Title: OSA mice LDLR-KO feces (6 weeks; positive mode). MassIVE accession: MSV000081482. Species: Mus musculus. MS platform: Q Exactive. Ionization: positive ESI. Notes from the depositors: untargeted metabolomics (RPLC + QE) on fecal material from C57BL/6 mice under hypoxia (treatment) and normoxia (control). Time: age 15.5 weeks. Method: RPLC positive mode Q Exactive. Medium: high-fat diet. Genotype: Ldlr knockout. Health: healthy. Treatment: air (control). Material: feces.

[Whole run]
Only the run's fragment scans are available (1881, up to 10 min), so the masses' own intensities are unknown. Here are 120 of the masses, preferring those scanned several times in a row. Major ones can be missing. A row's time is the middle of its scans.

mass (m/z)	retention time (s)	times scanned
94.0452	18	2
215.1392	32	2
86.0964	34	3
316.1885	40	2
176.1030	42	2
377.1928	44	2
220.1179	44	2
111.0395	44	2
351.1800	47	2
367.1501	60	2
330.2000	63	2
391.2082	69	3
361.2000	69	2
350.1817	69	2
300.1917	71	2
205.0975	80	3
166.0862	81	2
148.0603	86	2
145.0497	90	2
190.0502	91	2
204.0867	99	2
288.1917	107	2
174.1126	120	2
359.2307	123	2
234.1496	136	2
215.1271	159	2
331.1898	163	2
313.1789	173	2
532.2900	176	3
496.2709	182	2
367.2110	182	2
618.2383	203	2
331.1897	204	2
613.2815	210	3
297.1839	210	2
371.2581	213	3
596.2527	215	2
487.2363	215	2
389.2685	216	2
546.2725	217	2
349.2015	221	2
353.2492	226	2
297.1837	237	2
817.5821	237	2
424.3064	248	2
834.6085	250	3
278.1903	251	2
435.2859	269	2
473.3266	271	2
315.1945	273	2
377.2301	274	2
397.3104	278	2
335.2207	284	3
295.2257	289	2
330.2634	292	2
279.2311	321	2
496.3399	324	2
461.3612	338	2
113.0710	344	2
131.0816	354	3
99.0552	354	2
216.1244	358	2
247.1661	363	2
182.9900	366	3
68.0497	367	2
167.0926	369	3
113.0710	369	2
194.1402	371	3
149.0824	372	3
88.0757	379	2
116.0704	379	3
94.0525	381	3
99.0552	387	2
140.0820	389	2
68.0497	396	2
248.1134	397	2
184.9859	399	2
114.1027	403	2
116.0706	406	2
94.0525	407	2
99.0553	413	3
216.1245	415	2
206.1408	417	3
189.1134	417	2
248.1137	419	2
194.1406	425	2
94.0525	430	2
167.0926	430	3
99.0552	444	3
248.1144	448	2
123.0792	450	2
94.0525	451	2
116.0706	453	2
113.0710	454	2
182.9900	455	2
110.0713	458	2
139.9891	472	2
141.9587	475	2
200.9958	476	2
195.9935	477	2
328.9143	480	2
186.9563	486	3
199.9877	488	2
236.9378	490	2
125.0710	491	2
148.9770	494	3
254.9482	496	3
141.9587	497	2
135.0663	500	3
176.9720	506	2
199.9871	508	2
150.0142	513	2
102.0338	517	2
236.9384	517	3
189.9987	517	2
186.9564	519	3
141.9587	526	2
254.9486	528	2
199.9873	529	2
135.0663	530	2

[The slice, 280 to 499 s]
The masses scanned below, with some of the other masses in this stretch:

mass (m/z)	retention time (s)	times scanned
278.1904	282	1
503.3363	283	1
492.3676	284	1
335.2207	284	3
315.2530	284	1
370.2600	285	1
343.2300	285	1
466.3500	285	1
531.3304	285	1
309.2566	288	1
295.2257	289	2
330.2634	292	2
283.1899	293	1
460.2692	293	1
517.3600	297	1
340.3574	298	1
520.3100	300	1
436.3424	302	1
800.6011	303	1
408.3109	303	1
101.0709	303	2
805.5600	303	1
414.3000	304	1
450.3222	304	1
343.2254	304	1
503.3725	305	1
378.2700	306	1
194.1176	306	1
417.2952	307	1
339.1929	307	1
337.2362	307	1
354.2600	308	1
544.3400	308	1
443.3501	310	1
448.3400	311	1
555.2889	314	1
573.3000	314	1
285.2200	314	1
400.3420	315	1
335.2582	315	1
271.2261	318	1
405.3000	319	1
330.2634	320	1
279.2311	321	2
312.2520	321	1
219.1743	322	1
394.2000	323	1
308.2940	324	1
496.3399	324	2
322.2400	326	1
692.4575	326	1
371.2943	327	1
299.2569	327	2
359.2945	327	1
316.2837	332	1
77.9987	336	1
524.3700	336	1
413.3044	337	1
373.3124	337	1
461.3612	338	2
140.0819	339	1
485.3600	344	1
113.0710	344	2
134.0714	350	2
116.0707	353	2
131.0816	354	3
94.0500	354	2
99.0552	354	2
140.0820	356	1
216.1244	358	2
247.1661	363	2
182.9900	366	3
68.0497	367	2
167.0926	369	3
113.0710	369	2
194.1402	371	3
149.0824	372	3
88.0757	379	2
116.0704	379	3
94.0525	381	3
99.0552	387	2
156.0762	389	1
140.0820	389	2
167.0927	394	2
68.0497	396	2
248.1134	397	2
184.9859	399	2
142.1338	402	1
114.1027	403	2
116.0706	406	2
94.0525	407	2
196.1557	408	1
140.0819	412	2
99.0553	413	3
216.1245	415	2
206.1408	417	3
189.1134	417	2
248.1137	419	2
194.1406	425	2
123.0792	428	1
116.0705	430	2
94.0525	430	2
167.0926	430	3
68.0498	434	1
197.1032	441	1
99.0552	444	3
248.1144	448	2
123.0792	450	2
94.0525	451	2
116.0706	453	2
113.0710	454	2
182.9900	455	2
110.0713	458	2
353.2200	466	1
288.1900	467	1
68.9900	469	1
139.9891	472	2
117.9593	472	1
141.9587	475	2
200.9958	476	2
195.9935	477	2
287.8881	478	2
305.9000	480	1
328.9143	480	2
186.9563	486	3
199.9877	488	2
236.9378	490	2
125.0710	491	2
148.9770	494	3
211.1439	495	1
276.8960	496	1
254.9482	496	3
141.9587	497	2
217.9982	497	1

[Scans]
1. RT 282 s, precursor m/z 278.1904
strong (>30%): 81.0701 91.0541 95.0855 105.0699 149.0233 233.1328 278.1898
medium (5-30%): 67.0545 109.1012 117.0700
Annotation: Ion formula C20H24N+; adduct and structure open.
Peak assignments:
67.0545: C5H7+
81.0701: C6H9+
91.0541: C7H7+
95.0855: C7H11+
105.0699: C8H9+
109.1012: C8H13+
117.0700: C9H9+
233.1328: C18H17+ (loss of C2H7N)
278.1898: C20H24N+ precursor

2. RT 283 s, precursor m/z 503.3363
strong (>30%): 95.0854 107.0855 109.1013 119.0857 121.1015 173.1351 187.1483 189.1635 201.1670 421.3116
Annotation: Ion C30H47O6+, likely [M+H]+ of C30H46O6; structure open.
Peak assignments:
95.0854: C7H11+
107.0855: C8H11+
109.1013: C8H13+
119.0857: C9H11+
121.1015: C9H13+
187.1483: C14H19+
189.1635: C14H21+
421.3116: C29H41O2+

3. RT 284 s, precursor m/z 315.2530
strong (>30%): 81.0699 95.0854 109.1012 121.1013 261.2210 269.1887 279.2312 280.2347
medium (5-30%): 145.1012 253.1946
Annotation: Ion C18H35O4+, likely [M+H]+ of C18H34O4; structure open.
Chance of each structure for C18H34O4 [M+H]+:
10% 18-hydroxy-(9,10)-epoxy-octadecanoate, O=C(O)CCCCCCCC1OC1CCCCCCCCO
90% not listed
Peak assignments:
81.0699: C6H9+
95.0854: C7H11+
109.1012: C8H13+
121.1013: C9H13+
145.1012: C11H13+
261.2210: C18H29O+ (loss of 3 H2O)
279.2312: C18H31O2+ (loss of 2 H2O)

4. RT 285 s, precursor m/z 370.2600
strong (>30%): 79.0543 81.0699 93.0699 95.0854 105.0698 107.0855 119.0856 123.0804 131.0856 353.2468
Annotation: Ion C20H36NO5+, likely [M+NH4]+ of C20H32O5; structure open.
Chance of each structure for C20H32O5 [M+NH4]+:
11% PGI2, CCCCCC(O)C=CC1C(O)CC2OC(=CCCCC(=O)O)CC21
7% Thromboxane A2, CCCCCC(O)C=CC1OC2CC(O2)C1CC=CCCCC(=O)O
82% not listed
Peak assignments:
79.0543: C6H7+
81.0699: C6H9+
93.0699: C7H9+
95.0854: C7H11+
105.0698: C8H9+
107.0855: C8H11+
119.0856: C9H11+
123.0804: C8H11O+
131.0856: C10H11+

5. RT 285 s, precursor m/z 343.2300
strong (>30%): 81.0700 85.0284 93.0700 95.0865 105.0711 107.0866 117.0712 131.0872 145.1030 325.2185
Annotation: Neutral losses: H2O to 325.2185. Fragments with one fitting formula: 107.0866 C8H11+, 95.0865 C7H11+, 93.0700 C7H9+, 85.0284 C4H5O2+, 81.0700 C6H9+.

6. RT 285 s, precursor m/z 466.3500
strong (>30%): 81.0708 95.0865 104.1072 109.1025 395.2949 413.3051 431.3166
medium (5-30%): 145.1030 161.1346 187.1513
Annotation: Ion formula C27H48NO5+; adduct and structure open.
Peak assignments:
81.0708: C6H9+
95.0865: C7H11+
395.2949: C27H39O2+
413.3051: C27H41O3+ (loss of 2 H2O + NH3)
431.3166: C27H43O4+ (loss of H2O + NH3)

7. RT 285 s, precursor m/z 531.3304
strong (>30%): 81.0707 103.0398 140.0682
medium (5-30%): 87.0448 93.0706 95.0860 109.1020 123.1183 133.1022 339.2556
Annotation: Fragments with one fitting formula: 133.1022 C10H13+, 109.1020 C8H13+, 103.0398 C4H7O3+, 95.0860 C7H11+, 93.0706 C7H9+, 87.0448 C4H7O2+, 81.0707 C6H9+.

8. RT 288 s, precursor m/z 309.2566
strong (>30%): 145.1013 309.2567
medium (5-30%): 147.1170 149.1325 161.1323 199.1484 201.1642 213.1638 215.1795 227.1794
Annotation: Ion formula C23H33+; adduct and structure open. May be an in-source fragment.
Peak assignments:
145.1013: C11H13+
147.1170: C11H15+
149.1325: C11H17+
161.1323: C12H17+
199.1484: C15H19+
201.1642: C15H21+
213.1638: C16H21+ (loss of C7H12)
215.1795: C16H23+ (loss of C7H10)
227.1794: C17H23+ (loss of C6H10)
309.2567: C23H33+ precursor

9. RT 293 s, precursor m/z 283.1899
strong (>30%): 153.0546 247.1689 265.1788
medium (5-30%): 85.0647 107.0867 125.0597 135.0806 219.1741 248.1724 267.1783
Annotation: Ion C16H27O4+, likely [M+H]+ of C16H26O4; structure open.
Chance of each structure for C16H26O4 [M+H]+:
7% Pholiotone B, CCCCCCC(O)CC1CC2=C(CCC(O)C2=O)O1
7% CCCCCCC(O)C1CCC2=C(O1)C(O)CCC2=O
86% not listed
Peak assignments:
85.0647: C5H9O+
107.0867: C8H11+
125.0597: C7H9O2+
135.0806: C9H11O+
153.0546: C8H9O3+
219.1741: C15H23O+ (loss of CH2O2 + H2O)
247.1689: C16H23O2+ (loss of 2 H2O)
265.1788: C16H25O3+ (loss of H2O)

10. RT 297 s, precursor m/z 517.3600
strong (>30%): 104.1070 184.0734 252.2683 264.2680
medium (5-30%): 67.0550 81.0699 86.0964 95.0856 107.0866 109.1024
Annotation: Fragments with one fitting formula: 107.0866 C8H11+, 104.1070 C5H14NO+, 95.0856 C7H11+, 86.0964 C5H12N+, 81.0699 C6H9+, 67.0550 C5H7+. Commonly read as 104.1070 (choline), though other structures fit.

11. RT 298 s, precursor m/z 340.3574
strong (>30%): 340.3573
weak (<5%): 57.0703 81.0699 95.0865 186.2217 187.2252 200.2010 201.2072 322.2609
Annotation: Ion formula C22H46NO+; adduct and structure open.
Peak assignments:
57.0703: C4H9+
81.0699: C6H9+
95.0865: C7H11+
186.2217: C12H28N+
200.2010: C12H26NO+
340.3573: C22H46NO+ precursor

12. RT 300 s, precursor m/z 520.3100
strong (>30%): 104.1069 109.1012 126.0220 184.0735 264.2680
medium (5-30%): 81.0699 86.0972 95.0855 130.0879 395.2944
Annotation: Fragments with one fitting formula: 109.1012 C8H13+, 104.1069 C5H14NO+, 95.0855 C7H11+, 86.0972 C5H12N+, 81.0699 C6H9+. Commonly read as 104.1069 (choline), though other structures fit.

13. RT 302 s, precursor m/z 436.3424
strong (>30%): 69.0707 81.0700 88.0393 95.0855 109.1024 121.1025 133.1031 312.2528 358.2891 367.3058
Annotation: Ion formula C26H46NO4+; adduct and structure open. A better scan would help confirm this.
Peak assignments:
69.0707: C5H9+
81.0700: C6H9+
95.0855: C7H11+
109.1024: C8H13+
312.2528: C18H34NO3+
358.2891: C24H38O2+•

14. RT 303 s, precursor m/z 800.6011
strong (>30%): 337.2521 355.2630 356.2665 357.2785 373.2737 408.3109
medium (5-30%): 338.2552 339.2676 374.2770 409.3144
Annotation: Tentative composition C48H82NO8+. Another ion of the same compound would help confirm this.
Peak assignments:
337.2521: C24H33O+
339.2676: C24H35O+
355.2630: C24H35O2+
357.2785: C24H37O2+
373.2737: C24H37O3+
408.3109: C24H42NO4+

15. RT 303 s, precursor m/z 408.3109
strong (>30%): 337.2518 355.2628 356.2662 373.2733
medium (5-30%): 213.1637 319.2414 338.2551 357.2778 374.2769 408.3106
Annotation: Ion formula C24H42NO4+; adduct and structure open. Likely class: Steroids and steroid derivatives.
Peak assignments:
213.1637: C16H21+
319.2414: C24H31+
337.2518: C24H33O+
355.2628: C24H35O2+ (loss of 2 H2O + NH3)
373.2733: C24H37O3+ (loss of H2O + NH3)
408.3106: C24H42NO4+ precursor

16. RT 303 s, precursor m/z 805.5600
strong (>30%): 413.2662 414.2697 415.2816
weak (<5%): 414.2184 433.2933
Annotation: Ion C48H78NaO8+, likely [M+Na]+ of C48H78O8; structure open. Another ion of the same compound would help confirm this.

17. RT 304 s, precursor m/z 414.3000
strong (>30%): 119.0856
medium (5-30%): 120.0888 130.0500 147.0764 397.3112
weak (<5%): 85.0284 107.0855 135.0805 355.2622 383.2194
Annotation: Tentative composition C26H40NO3+.
Peak assignments:
85.0284: C4H5O2+
107.0855: C8H11+
119.0856: C9H11+
130.0500: C5H8NO3+
135.0805: C9H11O+

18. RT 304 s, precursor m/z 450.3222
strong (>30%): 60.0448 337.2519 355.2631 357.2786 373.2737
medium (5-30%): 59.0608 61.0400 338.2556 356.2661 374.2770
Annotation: Tentative composition C26H44NO5+. Likely class: Steroids and steroid derivatives.
Peak assignments:
337.2519: C24H33O+
355.2631: C24H35O2+
357.2786: C24H37O2+ (loss of C2H7NO3)
373.2737: C24H37O3+ (loss of C2H7NO2)

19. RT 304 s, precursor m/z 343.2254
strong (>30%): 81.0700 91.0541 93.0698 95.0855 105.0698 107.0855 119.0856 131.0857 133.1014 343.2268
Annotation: Ion formula C22H31O3+; adduct and structure open.
Peak assignments:
81.0700: C6H9+
91.0541: C7H7+
93.0698: C7H9+
95.0855: C7H11+
105.0698: C8H9+
107.0855: C8H11+
119.0856: C9H11+
131.0857: C10H11+
133.1014: C10H13+
343.2268: C22H31O3+ precursor

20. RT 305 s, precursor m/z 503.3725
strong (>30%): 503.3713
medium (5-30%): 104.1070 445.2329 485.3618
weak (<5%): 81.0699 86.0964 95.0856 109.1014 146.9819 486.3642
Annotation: Neutral losses: H2O to 485.3618. Fragments with one fitting formula: 109.1014 C8H13+, 104.1070 C5H14NO+, 95.0856 C7H11+, 86.0964 C5H12N+, 81.0699 C6H9+. Commonly read as 104.1070 (choline), 86.0964 (leucine or isoleucine immonium), though other structures fit.

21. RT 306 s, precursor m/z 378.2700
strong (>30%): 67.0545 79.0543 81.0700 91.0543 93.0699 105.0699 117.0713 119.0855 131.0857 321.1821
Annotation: Fragments with one fitting formula: 131.0857 C10H11+, 119.0855 C9H11+, 105.0699 C8H9+, 93.0699 C7H9+, 91.0543 C7H7+, 81.0700 C6H9+, 79.0543 C6H7+, 67.0545 C5H7+. Commonly read as 91.0543 (benzyl or tropylium), though other structures fit.

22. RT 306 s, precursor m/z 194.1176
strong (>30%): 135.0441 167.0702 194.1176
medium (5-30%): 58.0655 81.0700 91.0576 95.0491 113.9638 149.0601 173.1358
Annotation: Ion C11H16NO2+, likely [M+H]+ of C11H15NO2; structure open. A better scan would help confirm this.
Peak assignments:
58.0655: C3H8N+
81.0700: C6H9+
95.0491: C6H7O+ (loss of C5H9NO)
135.0441: C8H7O2+ (loss of C3H9N)
149.0601: C9H9O2+ (loss of C2H7N)
194.1176: C11H16NO2+ precursor

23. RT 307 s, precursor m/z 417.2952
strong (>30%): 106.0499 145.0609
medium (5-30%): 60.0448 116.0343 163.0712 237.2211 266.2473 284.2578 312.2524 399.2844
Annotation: Ion C21H41N2O6+, likely [M+H]+ of C21H40N2O6; structure open. Likely class: Carboxylic acids and derivatives.
Chance of each structure for C21H40N2O6 [M+H]+:
15% CCCCCCCCCCCCCC(O)CC(=O)NCC(=O)NC(CO)C(=O)O (in silico)
6% CC(C)CCCCCCCCCCC(O)CC(=O)NCC(=O)NC(CO)C(=O)O (in silico)
79% not listed
Peak assignments:
60.0448: C2H6NO+
106.0499: C3H8NO3+
116.0343: C4H6NO3+
145.0609: C5H9N2O3+
163.0712: C5H11N2O4+
237.2211: C16H29O+
266.2473: C17H32NO+
284.2578: C17H34NO2+
312.2524: C18H34NO3+
399.2844: C21H39N2O5+ (loss of H2O)

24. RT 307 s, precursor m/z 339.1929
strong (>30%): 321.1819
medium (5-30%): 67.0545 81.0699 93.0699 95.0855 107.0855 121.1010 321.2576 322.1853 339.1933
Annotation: Tentatively CC(C)(O)c1ccc2c(c1)CCC1C(C)(C(=O)O)CCCC21C (C20H28O3, [M+Na]+).
Chance of each structure for C20H28O3 [M+Na]+:
52% CC(C)(O)c1ccc2c(c1)CCC1C(C)(C(=O)O)CCCC21C
10% CC(C)c1ccc2c(c1)C(O)CC1C(C)(C(=O)O)CCCC21C
3% CC(C)c1ccc2c(c1)CCC1C(C)(C(=O)O)CC(O)CC21C
35% not listed
Peak assignments:
67.0545: C5H7+
81.0699: C6H9+
93.0699: C7H9+
95.0855: C7H11+
107.0855: C8H11+
121.1010: C9H13+
321.1819: C20H26NaO2+ (loss of H2O)
339.1933: C20H28NaO3+ precursor

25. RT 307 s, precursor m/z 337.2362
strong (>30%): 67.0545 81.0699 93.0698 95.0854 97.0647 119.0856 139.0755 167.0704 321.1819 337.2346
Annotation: Ion formula C20H33O4+; adduct and structure open.
Peak assignments:
67.0545: C5H7+
81.0699: C6H9+
93.0698: C7H9+
95.0854: C7H11+
97.0647: C6H9O+
119.0856: C9H11+
139.0755: C8H11O2+
167.0704: C9H11O3+
337.2346: C20H33O4+ precursor

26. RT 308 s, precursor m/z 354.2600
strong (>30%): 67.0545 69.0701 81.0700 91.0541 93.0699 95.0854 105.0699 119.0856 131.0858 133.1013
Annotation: Fragments with one fitting formula: 133.1013 C10H13+, 131.0858 C10H11+, 119.0856 C9H11+, 105.0699 C8H9+, 95.0854 C7H11+, 93.0699 C7H9+, 91.0541 C7H7+, 81.0700 C6H9+, 69.0701 C5H9+, 67.0545 C5H7+. Commonly read as 91.0541 (benzyl or tropylium), though other structures fit.

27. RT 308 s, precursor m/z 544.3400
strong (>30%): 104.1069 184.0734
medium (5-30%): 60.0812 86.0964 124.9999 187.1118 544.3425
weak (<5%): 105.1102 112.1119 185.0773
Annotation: Lipid: LPC 20:4 (C28H50NO7P, [M+H]+). Double-bond position and branching are not determined.
Peak assignments:
60.0812: C3H10N+
86.0964: C5H12N+
104.1069: C5H14NO+
124.9999: C2H6O4P+
184.0734: C5H15NO4P+
187.1118: C13H15O+
544.3425: C28H51NO7P+ precursor

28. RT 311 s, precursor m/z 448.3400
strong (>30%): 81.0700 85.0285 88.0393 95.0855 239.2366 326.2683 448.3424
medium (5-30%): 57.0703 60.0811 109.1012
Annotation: C27H45NO4, [M+H]+: CAR 20:4 or an isomer (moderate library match).
Peak assignments:
57.0703: C4H9+
60.0811: C3H10N+
81.0700: C6H9+
85.0285: C4H5O2+
95.0855: C7H11+
109.1012: C8H13+
448.3424: C27H46NO4+ precursor

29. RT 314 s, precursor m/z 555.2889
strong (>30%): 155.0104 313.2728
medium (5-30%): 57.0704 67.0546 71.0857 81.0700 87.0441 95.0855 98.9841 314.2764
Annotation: Probably LPI 16:0, C25H49O12P, as [M+H-H2O]+.
Peak assignments:
57.0704: C4H9+
67.0546: C5H7+
71.0857: C5H11+
81.0700: C6H9+
87.0441: C4H7O2+
95.0855: C7H11+
98.9841: H4O4P+
155.0104: C3H8O5P+
313.2728: C19H37O3+

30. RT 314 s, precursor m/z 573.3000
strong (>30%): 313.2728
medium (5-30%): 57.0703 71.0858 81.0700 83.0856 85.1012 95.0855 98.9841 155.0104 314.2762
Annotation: Elutes with scan 29, and the two masses fit one molecule, C25H49O12P, as [M+H-H2O]+ there and [M+H]+ here. Probably LPI 16:0, C25H49O12P, as [M+H]+.
Peak assignments:
57.0703: C4H9+
71.0858: C5H11+
81.0700: C6H9+
83.0856: C6H11+
85.1012: C6H13+
95.0855: C7H11+
98.9841: H4O4P+
155.0104: C3H8O5P+
313.2728: C19H37O3+

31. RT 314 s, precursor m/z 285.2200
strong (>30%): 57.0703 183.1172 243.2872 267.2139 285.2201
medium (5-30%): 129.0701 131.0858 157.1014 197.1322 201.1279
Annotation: Tentative composition C20H29O+. A better scan would help confirm this.
Peak assignments:
57.0703: C4H9+
129.0701: C10H9+
131.0858: C10H11+
157.1014: C12H13+
183.1172: C14H15+
197.1322: C15H17+ (loss of C5H12O)
201.1279: C14H17O+ (loss of C6H12)
285.2201: C20H29O+ precursor

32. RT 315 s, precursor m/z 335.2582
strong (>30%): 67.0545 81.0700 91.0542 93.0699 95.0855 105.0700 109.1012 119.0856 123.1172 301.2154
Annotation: Ion formula C21H35O3+; adduct and structure open.
Peak assignments:
67.0545: C5H7+
81.0700: C6H9+
91.0542: C7H7+
93.0699: C7H9+
95.0855: C7H11+
105.0700: C8H9+
109.1012: C8H13+
119.0856: C9H11+
123.1172: C9H15+
301.2154: C20H29O2+

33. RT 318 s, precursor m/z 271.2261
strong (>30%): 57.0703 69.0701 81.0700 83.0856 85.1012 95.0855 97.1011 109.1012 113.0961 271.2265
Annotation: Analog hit: FA 18:1;O2 | [M+H-H2O]+ | delta -26.0157 | -C2H2. That gives C16H31O3+. Treat the relationship as a lead only.
Peak assignments:
57.0703: C4H9+
69.0701: C5H9+
81.0700: C6H9+
83.0856: C6H11+
85.1012: C6H13+
95.0855: C7H11+
97.1011: C7H13+
109.1012: C8H13+
113.0961: C7H13O+
271.2265: C16H31O3+ precursor

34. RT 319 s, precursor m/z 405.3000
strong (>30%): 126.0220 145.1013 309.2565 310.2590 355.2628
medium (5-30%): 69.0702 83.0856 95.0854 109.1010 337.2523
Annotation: Likely methyl (3alpha)-3-hydroxy-12-oxocholan-24-oate, COC(=O)CCC(C)C1CCC2C3CCC4CC(O)CCC4(C)C3CC(=O)C12C or a close isomer (C25H40O4, [M+H]+).
Chance of each structure for C25H40O4 [M+H]+:
19% methyl (3alpha)-3-hydroxy-12-oxocholan-24-oate, COC(=O)CCC(C)C1CCC2C3CCC4CC(O)CCC4(C)C3CC(=O)C12C
5% COC(=O)CCC(C)C1CCC2C3CCC4CCCCC4(C)C3C(O)C(=O)C12C
5% COC1CCC2(C)C(CCC3C2CC(=O)C2(C)C(C(C)CCC(=O)O)CCC32)C1
71% not listed
Peak assignments:
69.0702: C5H9+
83.0856: C6H11+
95.0854: C7H11+
109.1010: C8H13+
145.1013: C11H13+
309.2565: C23H33+
337.2523: C24H33O+
355.2628: C24H35O2+

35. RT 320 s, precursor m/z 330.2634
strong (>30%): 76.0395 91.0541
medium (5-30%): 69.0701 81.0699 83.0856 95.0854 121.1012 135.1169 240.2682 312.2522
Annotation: [M+H]+ of C18H35NO4. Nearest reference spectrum 3-hydroxyhexadecanoyl glycine, CCCCCCCCCCCCCC(O)CC(=O)NCC(=O)O; the fit is partial, so an isomer is as likely. The spectrum does not place double bonds or branches.
Peak assignments:
69.0701: C5H9+
76.0395: C2H6NO2+
81.0699: C6H9+
83.0856: C6H11+
95.0854: C7H11+
121.1012: C9H13+
135.1169: C10H15+
312.2522: C18H34NO3+ (loss of H2O)

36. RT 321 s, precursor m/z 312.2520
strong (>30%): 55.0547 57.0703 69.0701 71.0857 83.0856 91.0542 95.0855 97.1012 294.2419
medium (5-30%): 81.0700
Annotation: Elutes with scan 35, and together they fit one molecule, C18H35NO4, as [M+H]+ there and [M+H-H2O]+ here. So this ion is probably C18H34NO3+.
Peak assignments:
55.0547: C4H7+
57.0703: C4H9+
69.0701: C5H9+
71.0857: C5H11+
81.0700: C6H9+
83.0856: C6H11+
91.0542: C7H7+
95.0855: C7H11+
97.1012: C7H13+
294.2419: C18H32NO2+ (loss of H2O)

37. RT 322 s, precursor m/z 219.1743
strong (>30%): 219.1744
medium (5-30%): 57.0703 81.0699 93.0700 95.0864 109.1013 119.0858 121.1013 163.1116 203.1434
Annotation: Ion formula C15H23O+; adduct and structure open.
Chance of each structure for C15H22O [M+H]+:
24% 3,5-Di-tert-butylbenzaldehyde, CC(C)(C)c1cc(C=O)cc(C(C)(C)C)c1
76% not listed
Peak assignments:
57.0703: C4H9+
81.0699: C6H9+
93.0700: C7H9+
95.0864: C7H11+
109.1013: C8H13+
119.0858: C9H11+
121.1013: C9H13+ (loss of C6H10O)
163.1116: C11H15O+ (loss of C4H8)
203.1434: C14H19O+ (loss of CH4)
219.1744: C15H23O+ precursor

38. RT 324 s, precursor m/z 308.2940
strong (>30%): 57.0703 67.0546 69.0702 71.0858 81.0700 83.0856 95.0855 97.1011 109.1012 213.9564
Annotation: Ion formula C20H38NO+; adduct and structure open.
Peak assignments:
57.0703: C4H9+
67.0546: C5H7+
69.0702: C5H9+
71.0858: C5H11+
81.0700: C6H9+
83.0856: C6H11+
95.0855: C7H11+
97.1011: C7H13+
109.1012: C8H13+

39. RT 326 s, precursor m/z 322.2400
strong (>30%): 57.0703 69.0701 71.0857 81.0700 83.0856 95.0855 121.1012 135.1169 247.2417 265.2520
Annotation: Fragments with one fitting formula: 135.1169 C10H15+, 121.1012 C9H13+, 95.0855 C7H11+, 83.0856 C6H11+, 81.0700 C6H9+, 71.0857 C5H11+, 69.0701 C5H9+, 57.0703 C4H9+.

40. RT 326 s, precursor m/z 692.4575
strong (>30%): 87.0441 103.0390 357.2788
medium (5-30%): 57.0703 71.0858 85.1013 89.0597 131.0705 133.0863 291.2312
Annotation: Ion C35H66NO12+, likely [M+NH4]+ of C35H62O12; structure open.
Chance of each structure for C35H62O12 [M+NH4]+:
48% CCCCCCCCCc1ccc(OCCOCCOCCOCCOCCOCCOCCOCCOCCOCC(=O)O)cc1
7% CCC(C)CCC(CC)c1ccc(OCCOCCOCCOCCOCCOCCOCCOCCOCCOCC(=O)O)cc1
45% not listed
Peak assignments:
57.0703: C4H9+
71.0858: C5H11+
85.1013: C6H13+
87.0441: C4H7O2+
89.0597: C4H9O2+
103.0390: C4H7O3+
131.0705: C6H11O3+
133.0863: C6H13O3+
291.2312: C19H31O2+
357.2788: C24H37O2+

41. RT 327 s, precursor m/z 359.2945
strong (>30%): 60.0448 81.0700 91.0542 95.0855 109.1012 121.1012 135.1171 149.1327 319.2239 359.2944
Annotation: Tentatively Lithocholic acid, CC(CCC(=O)O)C1CCC2C3CCC4CC(O)CCC4(C)C3CCC12C (C24H40O3, [M+H-H2O]+).
Chance of each structure for C24H40O3 [M+H-H2O]+:
58% Lithocholic acid, CC(CCC(=O)O)C1CCC2C3CCC4CC(O)CCC4(C)C3CCC12C
4% CC(CCC(=O)O)C1CCC2C3CCC4CCCC(O)C4(C)C3CCC12C
3% 7alpha-Hydroxy-5beta-cholan-24-oic Acid, CC(CCC(=O)O)C1CCC2C3C(O)CC4CCCCC4(C)C3CCC12C
35% not listed
Peak assignments:
81.0700: C6H9+
91.0542: C7H7+
95.0855: C7H11+
109.1012: C8H13+
121.1012: C9H13+
135.1171: C10H15+
149.1327: C11H17+
359.2944: C24H39O2+ precursor

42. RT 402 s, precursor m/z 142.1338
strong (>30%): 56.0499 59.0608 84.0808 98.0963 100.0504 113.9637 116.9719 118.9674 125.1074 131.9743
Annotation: Ion C7H16N3+, likely [M+H]+ of C7H15N3; structure open.

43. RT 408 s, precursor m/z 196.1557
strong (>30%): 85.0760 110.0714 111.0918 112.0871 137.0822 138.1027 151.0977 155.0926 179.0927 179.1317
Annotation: Tentative composition C9H18N5+.
Peak assignments:
85.0760: C4H9N2+
110.0714: C5H8N3+ (loss of C4H10N2)
111.0918: C6H11N2+ (loss of C3H7N3)
112.0871: C5H10N3+ (loss of C4H8N2)
137.0822: C6H9N4+ (loss of C3H9N)
138.1027: C7H12N3+ (loss of C2H6N2)
151.0977: C7H11N4+ (loss of C2H7N)

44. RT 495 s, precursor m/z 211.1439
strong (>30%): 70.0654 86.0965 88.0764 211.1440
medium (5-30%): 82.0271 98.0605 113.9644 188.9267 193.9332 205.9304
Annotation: Tentative composition C11H19N2O2+. This spectrum alone may not be enough to confirm it.
Chance of each structure for C11H18N2O2 [M+H]+:
21% Cyclo(proline-leucine), CC(C)CC1NC(=O)C2CCCN2C1=O
79% not listed
Peak assignments:
70.0654: C4H8N+
86.0965: C5H12N+
88.0764: C4H10NO+
98.0605: C5H8NO+
211.1440: C11H19N2O2+ precursor

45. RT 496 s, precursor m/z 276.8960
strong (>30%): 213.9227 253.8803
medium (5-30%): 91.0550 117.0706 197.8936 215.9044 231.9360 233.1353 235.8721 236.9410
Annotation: Likely inorganic or metal-containing ion.

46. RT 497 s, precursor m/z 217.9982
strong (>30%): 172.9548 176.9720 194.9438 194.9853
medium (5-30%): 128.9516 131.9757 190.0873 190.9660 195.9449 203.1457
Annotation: Likely inorganic or metal-containing ion.

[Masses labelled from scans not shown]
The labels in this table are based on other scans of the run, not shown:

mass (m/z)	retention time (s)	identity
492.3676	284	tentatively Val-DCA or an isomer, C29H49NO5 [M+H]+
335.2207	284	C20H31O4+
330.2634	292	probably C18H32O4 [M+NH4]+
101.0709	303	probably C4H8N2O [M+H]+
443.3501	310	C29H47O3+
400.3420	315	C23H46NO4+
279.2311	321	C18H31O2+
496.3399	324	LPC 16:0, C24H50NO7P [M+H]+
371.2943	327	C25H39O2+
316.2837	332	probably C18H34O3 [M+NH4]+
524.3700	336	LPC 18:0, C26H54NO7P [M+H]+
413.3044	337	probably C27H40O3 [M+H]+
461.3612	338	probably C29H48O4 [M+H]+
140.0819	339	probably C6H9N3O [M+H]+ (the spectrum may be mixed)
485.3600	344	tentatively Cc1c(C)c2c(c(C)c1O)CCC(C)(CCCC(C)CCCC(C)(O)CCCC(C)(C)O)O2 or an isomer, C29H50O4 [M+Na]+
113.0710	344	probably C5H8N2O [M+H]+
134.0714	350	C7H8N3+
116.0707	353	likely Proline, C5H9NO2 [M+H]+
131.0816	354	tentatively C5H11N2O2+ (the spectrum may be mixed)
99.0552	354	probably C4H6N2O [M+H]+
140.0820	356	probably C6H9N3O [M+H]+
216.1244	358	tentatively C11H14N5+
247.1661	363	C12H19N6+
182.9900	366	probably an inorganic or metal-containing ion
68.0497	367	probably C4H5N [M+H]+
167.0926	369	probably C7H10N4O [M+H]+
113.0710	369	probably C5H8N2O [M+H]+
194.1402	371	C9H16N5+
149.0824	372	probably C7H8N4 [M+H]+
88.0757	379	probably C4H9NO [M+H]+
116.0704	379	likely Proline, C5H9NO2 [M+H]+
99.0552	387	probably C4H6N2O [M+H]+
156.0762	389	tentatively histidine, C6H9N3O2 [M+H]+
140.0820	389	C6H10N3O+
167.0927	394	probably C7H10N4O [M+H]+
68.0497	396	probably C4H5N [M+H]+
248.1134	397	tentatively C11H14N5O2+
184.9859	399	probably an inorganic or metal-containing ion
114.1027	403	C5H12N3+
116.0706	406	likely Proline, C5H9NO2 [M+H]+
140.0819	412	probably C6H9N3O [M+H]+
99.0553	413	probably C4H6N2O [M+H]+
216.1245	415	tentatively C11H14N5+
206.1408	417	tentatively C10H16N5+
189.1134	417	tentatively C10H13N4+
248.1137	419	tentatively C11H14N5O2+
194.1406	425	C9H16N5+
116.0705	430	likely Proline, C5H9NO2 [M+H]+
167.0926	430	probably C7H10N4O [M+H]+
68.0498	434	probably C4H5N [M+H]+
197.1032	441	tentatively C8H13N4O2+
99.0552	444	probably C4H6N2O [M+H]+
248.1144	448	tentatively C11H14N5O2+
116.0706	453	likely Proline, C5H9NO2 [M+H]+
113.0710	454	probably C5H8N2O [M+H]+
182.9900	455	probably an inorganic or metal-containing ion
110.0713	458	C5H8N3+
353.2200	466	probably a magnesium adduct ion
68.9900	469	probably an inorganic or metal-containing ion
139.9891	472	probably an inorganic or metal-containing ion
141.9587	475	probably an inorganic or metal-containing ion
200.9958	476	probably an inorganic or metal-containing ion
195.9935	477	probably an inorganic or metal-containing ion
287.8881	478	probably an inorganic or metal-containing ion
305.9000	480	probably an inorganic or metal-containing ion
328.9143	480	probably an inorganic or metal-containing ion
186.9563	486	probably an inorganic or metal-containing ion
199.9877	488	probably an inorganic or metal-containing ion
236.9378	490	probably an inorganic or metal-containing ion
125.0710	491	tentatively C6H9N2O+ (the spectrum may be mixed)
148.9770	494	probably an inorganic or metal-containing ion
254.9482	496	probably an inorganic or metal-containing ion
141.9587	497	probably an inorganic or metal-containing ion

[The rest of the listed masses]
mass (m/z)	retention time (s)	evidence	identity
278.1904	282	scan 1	C20H24N+
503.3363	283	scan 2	probably C30H46O6 [M+H]+
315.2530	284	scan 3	probably C18H34O4 [M+H]+
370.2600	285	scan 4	probably C20H32O5 [M+NH4]+
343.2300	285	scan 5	unknown
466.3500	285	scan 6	C27H48NO5+
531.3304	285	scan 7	unknown
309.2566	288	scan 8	probably C23H33+
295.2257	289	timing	probably [M+H-H2O]+ of the molecule that gives 330.2634 (C18H32O4)
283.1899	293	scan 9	probably C16H26O4 [M+H]+
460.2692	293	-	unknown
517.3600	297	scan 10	unknown
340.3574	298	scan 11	C22H46NO+
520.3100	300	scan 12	unknown
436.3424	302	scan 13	probably C26H46NO4+
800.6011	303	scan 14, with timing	probably [M+NH4]+ of the molecule that gives 805.5600 (C48H78O8)
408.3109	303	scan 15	C24H42NO4+
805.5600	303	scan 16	probably C48H78O8 [M+Na]+
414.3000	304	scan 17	tentatively C26H40NO3+
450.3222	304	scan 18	tentatively C26H44NO5+
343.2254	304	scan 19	C22H31O3+
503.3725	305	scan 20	unknown
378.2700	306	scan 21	unknown
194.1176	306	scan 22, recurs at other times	probably C11H15NO2 [M+H]+ (perhaps background, or a peak's tail)
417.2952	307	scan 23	probably C21H40N2O6 [M+H]+
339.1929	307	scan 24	tentatively CC(C)(O)c1ccc2c(c1)CCC1C(C)(C(=O)O)CCCC21C, C20H28O3 [M+Na]+
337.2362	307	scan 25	C20H33O4+
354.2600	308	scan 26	unknown
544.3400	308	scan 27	LPC 20:4, C28H50NO7P [M+H]+
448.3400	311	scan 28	tentatively CAR 20:4 or an isomer, C27H45NO4 [M+H]+
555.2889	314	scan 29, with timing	probably [M+H-H2O]+ of the molecule that gives 573.3000 (likely LPI 16:0)
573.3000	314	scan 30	likely LPI 16:0, C25H49O12P [M+H]+
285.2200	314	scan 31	tentatively C20H29O+
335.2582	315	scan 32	C21H35O3+
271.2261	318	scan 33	C16H31O3+
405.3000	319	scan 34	likely methyl (3alpha)-3-hydroxy-12-oxocholan-24-oate or an isomer, C25H40O4 [M+H]+
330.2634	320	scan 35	tentatively 3-hydroxyhexadecanoyl glycine or an isomer, C18H35NO4 [M+H]+
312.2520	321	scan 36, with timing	probably [M+H-H2O]+ of the molecule that gives 330.2634 (tentatively 3-hydroxyhexadecanoyl glycine or an isomer)
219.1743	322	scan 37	C15H23O+
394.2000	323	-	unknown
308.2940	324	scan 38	C20H38NO+
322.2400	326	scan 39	unknown
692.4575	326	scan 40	probably C35H62O12 [M+NH4]+
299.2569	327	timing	probably [M+H]+ of the molecule that gives 316.2837 (C18H34O3)
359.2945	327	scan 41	tentatively Lithocholic acid, C24H40O3 [M+H-H2O]+
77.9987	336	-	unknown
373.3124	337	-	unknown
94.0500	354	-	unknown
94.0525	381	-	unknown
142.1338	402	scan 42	probably C7H15N3 [M+H]+
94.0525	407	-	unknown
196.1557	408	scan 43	tentatively C9H18N5+
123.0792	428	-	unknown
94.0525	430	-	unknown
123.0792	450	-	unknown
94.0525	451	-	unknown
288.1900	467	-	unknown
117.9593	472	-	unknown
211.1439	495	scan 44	tentatively C11H19N2O2+
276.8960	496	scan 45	probably an inorganic or metal-containing ion
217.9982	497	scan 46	probably an inorganic or metal-containing ion

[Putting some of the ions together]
- At 292 s, 2 masses probably come from one molecule, C18H32O4: 330.2634 [M+NH4]+ and 295.2257 [M+H-H2O]+.
- At 303 s, 2 masses probably come from one molecule, C48H78O8: 805.5600 [M+Na]+ and 800.6011 [M+NH4]+.
- At 314 s, 2 masses probably come from one molecule, likely LPI 16:0 (C25H49O12P): 573.3000 [M+H]+ and 555.2889 [M+H-H2O]+.
- At 320 s, 2 masses probably come from one molecule, tentatively 3-hydroxyhexadecanoyl glycine or an isomer (C18H35NO4): 330.2634 [M+H]+ and 312.2520 [M+H-H2O]+.
- At 332 s, 2 masses probably come from one molecule, C18H34O3: 316.2837 [M+NH4]+ and 299.2569 [M+H]+.